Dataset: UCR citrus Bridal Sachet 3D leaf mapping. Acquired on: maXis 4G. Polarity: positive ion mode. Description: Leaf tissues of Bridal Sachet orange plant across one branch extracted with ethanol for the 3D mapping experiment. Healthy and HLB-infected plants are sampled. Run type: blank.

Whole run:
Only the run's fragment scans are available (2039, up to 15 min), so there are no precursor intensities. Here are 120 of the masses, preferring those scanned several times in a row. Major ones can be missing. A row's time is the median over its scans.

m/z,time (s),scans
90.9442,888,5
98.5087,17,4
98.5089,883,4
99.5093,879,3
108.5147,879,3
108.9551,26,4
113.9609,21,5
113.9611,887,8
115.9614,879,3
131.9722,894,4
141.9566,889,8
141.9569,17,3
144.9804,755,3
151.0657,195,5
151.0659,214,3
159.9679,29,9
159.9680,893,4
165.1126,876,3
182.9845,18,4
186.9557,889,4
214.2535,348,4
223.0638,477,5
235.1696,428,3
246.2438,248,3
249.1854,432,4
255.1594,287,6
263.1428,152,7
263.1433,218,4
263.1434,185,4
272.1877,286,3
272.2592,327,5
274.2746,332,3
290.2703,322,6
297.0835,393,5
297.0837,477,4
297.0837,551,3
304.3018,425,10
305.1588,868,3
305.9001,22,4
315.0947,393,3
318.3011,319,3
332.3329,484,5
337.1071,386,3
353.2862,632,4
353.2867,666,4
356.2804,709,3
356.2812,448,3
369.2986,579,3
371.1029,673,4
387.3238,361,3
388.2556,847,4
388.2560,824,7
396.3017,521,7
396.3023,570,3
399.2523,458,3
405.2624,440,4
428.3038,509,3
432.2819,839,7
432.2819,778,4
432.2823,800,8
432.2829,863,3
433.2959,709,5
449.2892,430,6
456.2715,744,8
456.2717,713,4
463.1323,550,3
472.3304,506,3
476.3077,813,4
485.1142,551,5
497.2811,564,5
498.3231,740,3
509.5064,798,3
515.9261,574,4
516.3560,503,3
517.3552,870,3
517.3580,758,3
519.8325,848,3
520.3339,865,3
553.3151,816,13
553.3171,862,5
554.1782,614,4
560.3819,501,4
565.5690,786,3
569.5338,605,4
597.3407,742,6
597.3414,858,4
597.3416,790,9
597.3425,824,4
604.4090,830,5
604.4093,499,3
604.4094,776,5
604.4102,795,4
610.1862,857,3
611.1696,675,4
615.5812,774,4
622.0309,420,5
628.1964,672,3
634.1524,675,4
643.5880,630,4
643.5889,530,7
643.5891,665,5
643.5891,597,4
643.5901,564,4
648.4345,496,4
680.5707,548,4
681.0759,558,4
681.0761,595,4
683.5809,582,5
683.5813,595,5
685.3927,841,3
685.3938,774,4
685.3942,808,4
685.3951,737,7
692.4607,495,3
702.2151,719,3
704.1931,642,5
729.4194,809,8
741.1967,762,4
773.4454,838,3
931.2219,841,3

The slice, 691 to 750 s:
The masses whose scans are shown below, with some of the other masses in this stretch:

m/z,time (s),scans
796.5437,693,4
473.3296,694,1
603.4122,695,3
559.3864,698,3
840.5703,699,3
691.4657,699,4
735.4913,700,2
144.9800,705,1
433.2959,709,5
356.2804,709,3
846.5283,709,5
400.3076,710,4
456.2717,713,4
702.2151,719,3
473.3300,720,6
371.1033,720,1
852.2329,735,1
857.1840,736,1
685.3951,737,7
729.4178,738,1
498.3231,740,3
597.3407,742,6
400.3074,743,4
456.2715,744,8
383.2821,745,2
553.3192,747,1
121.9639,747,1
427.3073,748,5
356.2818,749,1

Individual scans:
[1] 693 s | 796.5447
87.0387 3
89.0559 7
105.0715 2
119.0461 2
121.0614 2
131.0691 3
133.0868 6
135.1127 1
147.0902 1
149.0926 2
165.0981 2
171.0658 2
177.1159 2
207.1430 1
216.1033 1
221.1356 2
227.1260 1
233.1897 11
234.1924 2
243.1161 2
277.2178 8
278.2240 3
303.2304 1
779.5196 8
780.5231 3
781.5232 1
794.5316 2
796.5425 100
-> Tentatively Triton X-100.13, CC(C)(C)CC(C)(C)c1ccc(OCCOCCOCCOCCOCCOCCOCCOCCOCCOCCOCCOCCOCCO)cc1 or a related isomer (C40H74O14, [M+NH4]+). A better scan would help confirm this.
Fragment ions: 131.0691 C6H11O3+; 171.0658 C8H11O4+; 221.1356 C10H21O5+; 227.1260 C12H19O4+; 243.1161 C19H15+; 277.2178 C18H29O2+; 303.2304 C20H31O2+; 779.5196 C40H75O14+; 796.5425 C40H78NO14+ (precursor)
Structure candidates for C40H74O14 [M+NH4]+, most likely first: Triton X-100.13, CC(C)(C)CC(C)(C)c1ccc(OCCOCCOCCOCCOCCOCCOCCOCCOCCOCCOCCOCCOCCO)cc1 0.30; CCCCCCCCc1ccc(OCCOCCOCCOCCOCCOCCOCCOCCOCCOCCOCCOCCOCCO)cc1 0.12; none of these 0.58

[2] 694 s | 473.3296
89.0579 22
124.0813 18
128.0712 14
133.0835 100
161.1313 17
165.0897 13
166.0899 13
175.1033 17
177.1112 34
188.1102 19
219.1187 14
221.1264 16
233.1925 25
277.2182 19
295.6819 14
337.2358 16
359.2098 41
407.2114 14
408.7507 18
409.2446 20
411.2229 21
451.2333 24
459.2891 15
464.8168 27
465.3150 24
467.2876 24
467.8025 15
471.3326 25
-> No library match. Formula: undetermined. Fragments with one fitting formula: 128.0712 C6H10NO2+, 89.0579 C4H9O2+. Commonly read as 89.0579 (polyethylene glycol unit), though other structures fit.

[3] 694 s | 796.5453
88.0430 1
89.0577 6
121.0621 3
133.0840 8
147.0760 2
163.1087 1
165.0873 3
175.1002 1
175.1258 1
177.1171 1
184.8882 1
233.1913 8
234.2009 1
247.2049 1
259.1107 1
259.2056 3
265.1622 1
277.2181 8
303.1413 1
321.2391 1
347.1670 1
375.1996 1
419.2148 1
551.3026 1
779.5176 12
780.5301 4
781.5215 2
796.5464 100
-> Best ion formula, uncertain: C40H78NO14+. A better scan would help confirm this.
Fragment ions: 247.2049 C17H27O+; 259.1107 C19H15O+; 259.2056 C18H27O+; 265.1622 C12H25O6+; 303.1413 C14H23O7+; 321.2391 C20H33O3+; 347.1670 C16H27O8+; 375.1996 C18H31O8+; 551.3026 C26H47O12+; 779.5176 C40H75O14+; 796.5464 C40H78NO14+ (precursor)
Structure candidates for C40H74O14 [M+NH4]+, most likely first: Triton X-100.13, CC(C)(C)CC(C)(C)c1ccc(OCCOCCOCCOCCOCCOCCOCCOCCOCCOCCOCCOCCOCCO)cc1 0.13; CCCCCCCCc1ccc(OCCOCCOCCOCCOCCOCCOCCOCCOCCOCCOCCOCCOCCO)cc1 0.12; none of these 0.75

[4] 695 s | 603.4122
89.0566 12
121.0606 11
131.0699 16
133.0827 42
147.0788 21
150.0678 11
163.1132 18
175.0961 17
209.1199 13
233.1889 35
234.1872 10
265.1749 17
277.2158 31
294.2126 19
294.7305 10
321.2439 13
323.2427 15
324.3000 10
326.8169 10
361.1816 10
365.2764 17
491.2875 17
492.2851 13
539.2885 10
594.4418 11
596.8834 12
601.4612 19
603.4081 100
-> Best ion formula, uncertain: C32H59O10+. A better scan would help confirm this.

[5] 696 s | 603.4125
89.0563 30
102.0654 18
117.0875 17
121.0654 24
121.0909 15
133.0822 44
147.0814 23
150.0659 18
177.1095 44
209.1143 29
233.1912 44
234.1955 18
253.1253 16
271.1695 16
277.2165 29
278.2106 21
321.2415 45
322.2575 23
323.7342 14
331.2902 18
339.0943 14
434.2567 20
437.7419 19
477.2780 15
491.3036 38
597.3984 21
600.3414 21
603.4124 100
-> Best ion formula, uncertain: C32H59O10+. A better scan would help confirm this. Some main peaks are unassigned, so the spectrum may be mixed.

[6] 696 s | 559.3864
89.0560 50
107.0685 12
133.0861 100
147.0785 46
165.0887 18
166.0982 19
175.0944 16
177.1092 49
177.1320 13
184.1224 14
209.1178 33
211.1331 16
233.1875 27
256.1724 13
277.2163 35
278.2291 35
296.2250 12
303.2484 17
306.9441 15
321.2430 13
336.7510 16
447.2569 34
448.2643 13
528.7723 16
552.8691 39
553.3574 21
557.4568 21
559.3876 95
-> Best ion formula, uncertain: C30H55O9+. A better scan would help confirm this.

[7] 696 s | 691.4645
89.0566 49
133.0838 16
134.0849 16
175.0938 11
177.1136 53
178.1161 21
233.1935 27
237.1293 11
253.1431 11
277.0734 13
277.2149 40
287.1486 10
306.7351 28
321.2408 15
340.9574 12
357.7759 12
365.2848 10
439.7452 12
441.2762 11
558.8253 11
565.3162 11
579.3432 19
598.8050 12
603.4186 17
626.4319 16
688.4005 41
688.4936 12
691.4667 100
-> Best ion formula, uncertain: C36H67O12+. A better scan would help confirm this.

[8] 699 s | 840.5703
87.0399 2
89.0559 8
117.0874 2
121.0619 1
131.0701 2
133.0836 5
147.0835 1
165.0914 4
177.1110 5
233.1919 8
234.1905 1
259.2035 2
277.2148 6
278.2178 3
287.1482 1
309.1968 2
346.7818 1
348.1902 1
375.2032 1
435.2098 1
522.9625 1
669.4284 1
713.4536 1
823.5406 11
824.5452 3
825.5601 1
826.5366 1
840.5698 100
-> Composition C42H82NO15+; not identified further. A better scan would help confirm this.

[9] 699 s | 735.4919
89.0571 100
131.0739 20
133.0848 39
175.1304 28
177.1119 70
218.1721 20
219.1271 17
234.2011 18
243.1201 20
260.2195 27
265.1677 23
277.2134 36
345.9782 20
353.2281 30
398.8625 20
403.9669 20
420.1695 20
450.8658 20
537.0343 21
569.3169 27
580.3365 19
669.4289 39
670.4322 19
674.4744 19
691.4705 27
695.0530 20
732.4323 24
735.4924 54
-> Best ion formula, uncertain: C38H71O13+. A better scan would help confirm this. Some main peaks are unassigned, so the spectrum may be mixed.

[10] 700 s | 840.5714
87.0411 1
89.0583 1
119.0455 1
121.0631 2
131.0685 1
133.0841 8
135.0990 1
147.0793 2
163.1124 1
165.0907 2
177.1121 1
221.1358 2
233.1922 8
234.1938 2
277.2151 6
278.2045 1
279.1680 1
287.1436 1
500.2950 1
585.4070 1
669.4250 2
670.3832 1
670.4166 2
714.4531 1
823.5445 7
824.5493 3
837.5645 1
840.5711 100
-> C42H82NO15+; most likely C42H78O15 as [M+NH4]+. No structure assigned. A better scan would help confirm this.
Fragment ions: 89.0583 C4H9O2+; 131.0685 C6H11O3+; 147.0793 C10H11O+; 163.1124 C11H15O+; 165.0907 C10H13O2+; 221.1358 C10H21O5+; 277.2151 C18H29O2+; 287.1436 C21H19O+; 823.5445 C42H79O15+; 840.5711 C42H82NO15+ (precursor)
Structure candidates for C42H78O15 [M+NH4]+, most likely first: Triton X-100.14, CC(C)(C)CC(C)(C)c1ccc(OCCOCCOCCOCCOCCOCCOCCOCCOCCOCCOCCOCCOCCOCCO)cc1 0.30; CCCCCCCCc1ccc(OCCOCCOCCOCCOCCOCCOCCOCCOCCOCCOCCOCCOCCOCCO)cc1 0.09; none of these 0.61

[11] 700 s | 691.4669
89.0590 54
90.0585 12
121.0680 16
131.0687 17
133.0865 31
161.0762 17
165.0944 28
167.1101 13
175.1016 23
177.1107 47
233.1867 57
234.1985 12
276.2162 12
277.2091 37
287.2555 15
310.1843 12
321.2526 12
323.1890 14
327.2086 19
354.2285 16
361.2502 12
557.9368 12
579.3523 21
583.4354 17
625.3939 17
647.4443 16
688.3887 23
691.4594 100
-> Best ion formula, uncertain: C36H67O12+. A better scan would help confirm this.

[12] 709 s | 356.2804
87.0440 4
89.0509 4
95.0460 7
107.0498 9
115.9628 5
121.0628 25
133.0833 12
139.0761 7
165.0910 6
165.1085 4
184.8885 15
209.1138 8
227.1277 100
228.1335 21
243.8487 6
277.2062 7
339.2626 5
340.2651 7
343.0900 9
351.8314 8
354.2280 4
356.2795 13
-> Tentatively CC(C)(C)CC(C)(C)c1ccc(OCCOCCOCCO)cc1 (C20H34O4, [M+NH4]+). A better scan would help confirm this.
Fragment ions: 87.0440 C4H7O2+; 107.0498 C7H7O+; 139.0761 C8H11O2+; 165.0910 C10H13O2+; 227.1277 C12H19O4+; 356.2795 C20H38NO4+ (precursor)
Structure candidates for C20H34O4 [M+NH4]+, most likely first: CC(C)(C)CC(C)(C)c1ccc(OCCOCCOCCO)cc1 0.58; CCCCCC(C)(C)c1ccc(OCCOCCOCCO)cc1 0.03; none of these 0.39

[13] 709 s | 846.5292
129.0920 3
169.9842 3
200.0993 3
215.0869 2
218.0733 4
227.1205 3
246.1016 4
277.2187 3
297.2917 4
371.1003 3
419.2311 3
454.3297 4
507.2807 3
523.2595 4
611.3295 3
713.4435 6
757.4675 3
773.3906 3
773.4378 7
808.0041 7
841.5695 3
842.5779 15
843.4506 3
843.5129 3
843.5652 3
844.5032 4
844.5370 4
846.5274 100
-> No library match. Formula: undetermined. Fragments with one fitting formula: 129.0920 C7H13O2+.

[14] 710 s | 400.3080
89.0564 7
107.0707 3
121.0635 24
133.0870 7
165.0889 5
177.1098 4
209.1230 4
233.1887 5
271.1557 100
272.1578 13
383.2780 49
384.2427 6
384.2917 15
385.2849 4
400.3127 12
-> Composition C22H42NO5+; not identified further. A better scan would help confirm this.

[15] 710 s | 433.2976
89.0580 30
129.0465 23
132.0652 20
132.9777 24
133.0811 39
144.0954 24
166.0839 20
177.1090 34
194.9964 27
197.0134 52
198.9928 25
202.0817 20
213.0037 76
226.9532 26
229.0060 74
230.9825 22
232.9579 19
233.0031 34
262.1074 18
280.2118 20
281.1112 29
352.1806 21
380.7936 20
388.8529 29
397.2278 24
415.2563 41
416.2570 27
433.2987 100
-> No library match. Formula: undetermined. Fragments with one fitting formula: 132.0652 C5H10NO3+, 89.0580 C4H9O2+. Commonly read as 89.0580 (polyethylene glycol unit), though other structures fit.

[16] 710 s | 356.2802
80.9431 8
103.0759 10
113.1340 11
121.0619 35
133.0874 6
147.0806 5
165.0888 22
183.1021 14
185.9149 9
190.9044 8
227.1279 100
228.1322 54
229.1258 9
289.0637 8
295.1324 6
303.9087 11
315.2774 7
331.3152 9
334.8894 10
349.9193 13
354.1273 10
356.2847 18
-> Tentatively CC(C)(C)CC(C)(C)c1ccc(OCCOCCOCCO)cc1 (C20H34O4, [M+NH4]+). A better scan would help confirm this.
Fragment ions: 103.0759 C5H11O2+; 147.0806 C10H11O+; 165.0888 C10H13O2+; 183.1021 C10H15O3+; 227.1279 C12H19O4+
Structure candidates for C20H34O4 [M+NH4]+, most likely first: CC(C)(C)CC(C)(C)c1ccc(OCCOCCOCCO)cc1 0.58; CCCCCC(C)(C)c1ccc(OCCOCCOCCO)cc1 0.03; none of these 0.39

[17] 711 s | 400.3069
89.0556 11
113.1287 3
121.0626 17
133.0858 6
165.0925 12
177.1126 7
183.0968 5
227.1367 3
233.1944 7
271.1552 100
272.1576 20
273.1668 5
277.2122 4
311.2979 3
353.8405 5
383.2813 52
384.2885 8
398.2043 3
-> Tentatively Triton X-45(n=4), CC(C)(C)CC(C)(C)c1ccc(OCCOCCOCCOCCO)cc1 (C22H38O5, [M+NH4]+). A better scan would help confirm this.
Fragment ions: 271.1552 C14H23O5+; 273.1668 C14H25O5+; 383.2813 C22H39O5+
Structure candidates for C22H38O5 [M+NH4]+, most likely first: Triton X-45(n=4), CC(C)(C)CC(C)(C)c1ccc(OCCOCCOCCOCCO)cc1 0.52; none of these 0.48

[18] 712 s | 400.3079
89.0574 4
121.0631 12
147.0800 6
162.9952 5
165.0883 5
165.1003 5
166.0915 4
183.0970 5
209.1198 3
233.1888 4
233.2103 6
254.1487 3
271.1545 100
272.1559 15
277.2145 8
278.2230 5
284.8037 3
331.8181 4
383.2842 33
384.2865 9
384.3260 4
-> Tentatively Triton X-45(n=4), CC(C)(C)CC(C)(C)c1ccc(OCCOCCOCCOCCO)cc1 (C22H38O5, [M+NH4]+). Class: Benzene and substituted derivatives. A better scan would help confirm this.
Fragment ions: 147.0800 C10H11O+; 233.2103 C13H29O3+; 271.1545 C14H23O5+
Structure candidates for C22H38O5 [M+NH4]+, most likely first: Triton X-45(n=4), CC(C)(C)CC(C)(C)c1ccc(OCCOCCOCCOCCO)cc1 0.52; none of these 0.48

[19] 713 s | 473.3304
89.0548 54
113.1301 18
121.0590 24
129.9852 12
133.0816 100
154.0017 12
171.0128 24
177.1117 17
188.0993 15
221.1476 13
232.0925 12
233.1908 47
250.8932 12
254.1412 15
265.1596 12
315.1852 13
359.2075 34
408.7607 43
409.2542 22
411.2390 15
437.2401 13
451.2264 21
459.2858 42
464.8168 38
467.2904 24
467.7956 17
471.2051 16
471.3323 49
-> Best ion formula, uncertain: C26H47O7+. The selected precursor is its M+2 isotope peak.

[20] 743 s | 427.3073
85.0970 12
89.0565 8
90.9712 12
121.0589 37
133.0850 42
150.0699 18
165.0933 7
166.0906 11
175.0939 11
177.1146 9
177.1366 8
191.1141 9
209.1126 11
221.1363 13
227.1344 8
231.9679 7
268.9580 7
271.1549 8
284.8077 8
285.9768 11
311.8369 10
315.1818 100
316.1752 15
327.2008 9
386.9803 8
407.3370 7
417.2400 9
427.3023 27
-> Tentatively CC(C)(C)CC(C)(C)c1ccc(OCCOCCOCCOCCOCCO)cc1 (C24H42O6, [M+H]+). Class: Benzene and substituted derivatives. A better scan would help confirm this.
Fragment ions: 271.1549 C14H23O5+; 315.1818 C16H27O6+; 427.3023 C24H43O6+ (precursor)
Structure candidates for C24H42O6 [M+H]+, most likely first: CC(C)(C)CC(C)(C)c1ccc(OCCOCCOCCOCCOCCO)cc1 0.61; CCCCCC(C)(C)c1ccc(OCCOCCOCCOCCOCCO)cc1 0.06; none of these 0.33

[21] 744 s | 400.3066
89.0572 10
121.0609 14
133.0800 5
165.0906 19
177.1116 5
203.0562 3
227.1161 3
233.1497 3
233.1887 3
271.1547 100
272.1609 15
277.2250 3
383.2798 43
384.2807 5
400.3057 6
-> Tentatively Triton X-45(n=4), CC(C)(C)CC(C)(C)c1ccc(OCCOCCOCCOCCO)cc1 (C22H38O5, [M+NH4]+). Class: Benzene and substituted derivatives.
Fragment ions: 165.0906 C10H13O2+; 271.1547 C14H23O5+; 383.2798 C22H39O5+; 400.3057 C22H42NO5+ (precursor)
Structure candidates for C22H38O5 [M+NH4]+, most likely first: Triton X-45(n=4), CC(C)(C)CC(C)(C)c1ccc(OCCOCCOCCOCCO)cc1 0.66; CCCCCC(C)(C)c1ccc(OCCOCCOCCOCCO)cc1 0.03; none of these 0.31

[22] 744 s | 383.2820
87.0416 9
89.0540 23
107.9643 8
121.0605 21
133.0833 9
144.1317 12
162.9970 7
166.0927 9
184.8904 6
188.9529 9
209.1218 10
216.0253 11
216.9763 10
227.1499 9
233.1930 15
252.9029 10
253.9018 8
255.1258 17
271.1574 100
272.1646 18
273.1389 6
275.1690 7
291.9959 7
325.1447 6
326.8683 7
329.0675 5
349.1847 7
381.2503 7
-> Composition C22H39O5+; not identified further. A better scan would help confirm this. Some main peaks are unassigned, so the spectrum may be mixed.

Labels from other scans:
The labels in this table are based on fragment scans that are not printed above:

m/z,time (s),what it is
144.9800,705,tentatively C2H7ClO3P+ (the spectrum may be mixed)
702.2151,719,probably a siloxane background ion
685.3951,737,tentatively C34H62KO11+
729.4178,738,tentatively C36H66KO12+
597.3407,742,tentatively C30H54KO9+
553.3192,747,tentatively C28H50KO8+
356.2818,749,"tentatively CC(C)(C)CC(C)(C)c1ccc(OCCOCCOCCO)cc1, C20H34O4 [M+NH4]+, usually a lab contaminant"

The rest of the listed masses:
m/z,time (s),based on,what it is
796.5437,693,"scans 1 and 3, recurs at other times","tentatively Triton X-100.13 or an isomer, C40H74O14 [M+NH4]+, usually a lab contaminant (perhaps background, or a peak's tail)"
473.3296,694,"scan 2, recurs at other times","unknown (perhaps background, or a peak's tail)"
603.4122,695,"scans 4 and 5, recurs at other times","tentatively C32H59O10+ (perhaps background, or a peak's tail)"
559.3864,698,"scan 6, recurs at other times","tentatively C30H55O9+ (perhaps background, or a peak's tail)"
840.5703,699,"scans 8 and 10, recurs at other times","probably C42H78O15 [M+NH4]+ (perhaps background, or a peak's tail)"
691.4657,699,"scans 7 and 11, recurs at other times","tentatively C36H67O12+ (perhaps background, or a peak's tail)"
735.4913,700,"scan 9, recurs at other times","tentatively C38H71O13+ (the spectrum may be mixed) (perhaps background, or a peak's tail)"
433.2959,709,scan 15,unknown
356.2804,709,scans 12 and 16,"tentatively CC(C)(C)CC(C)(C)c1ccc(OCCOCCOCCO)cc1, C20H34O4 [M+NH4]+, usually a lab contaminant"
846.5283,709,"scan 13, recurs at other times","unknown (perhaps background, or a peak's tail)"
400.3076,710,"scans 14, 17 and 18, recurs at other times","tentatively Triton X-45(n=4), C22H38O5 [M+NH4]+, usually a lab contaminant (perhaps background, or a peak's tail)"
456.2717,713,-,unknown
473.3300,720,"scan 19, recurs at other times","perhaps an isotope peak of C26H47O7+ (perhaps background, or a peak's tail)"
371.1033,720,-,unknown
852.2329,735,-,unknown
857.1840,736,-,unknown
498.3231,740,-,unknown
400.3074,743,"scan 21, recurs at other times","tentatively Triton X-45(n=4), C22H38O5 [M+NH4]+, usually a lab contaminant (perhaps background, or a peak's tail)"
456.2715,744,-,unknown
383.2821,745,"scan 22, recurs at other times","probably C22H39O5+ (the spectrum may be mixed) (perhaps background, or a peak's tail)"
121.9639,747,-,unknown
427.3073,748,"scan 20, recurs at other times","tentatively CC(C)(C)CC(C)(C)c1ccc(OCCOCCOCCOCCOCCO)cc1, C24H42O6 [M+H]+, usually a lab contaminant (perhaps background, or a peak's tail)"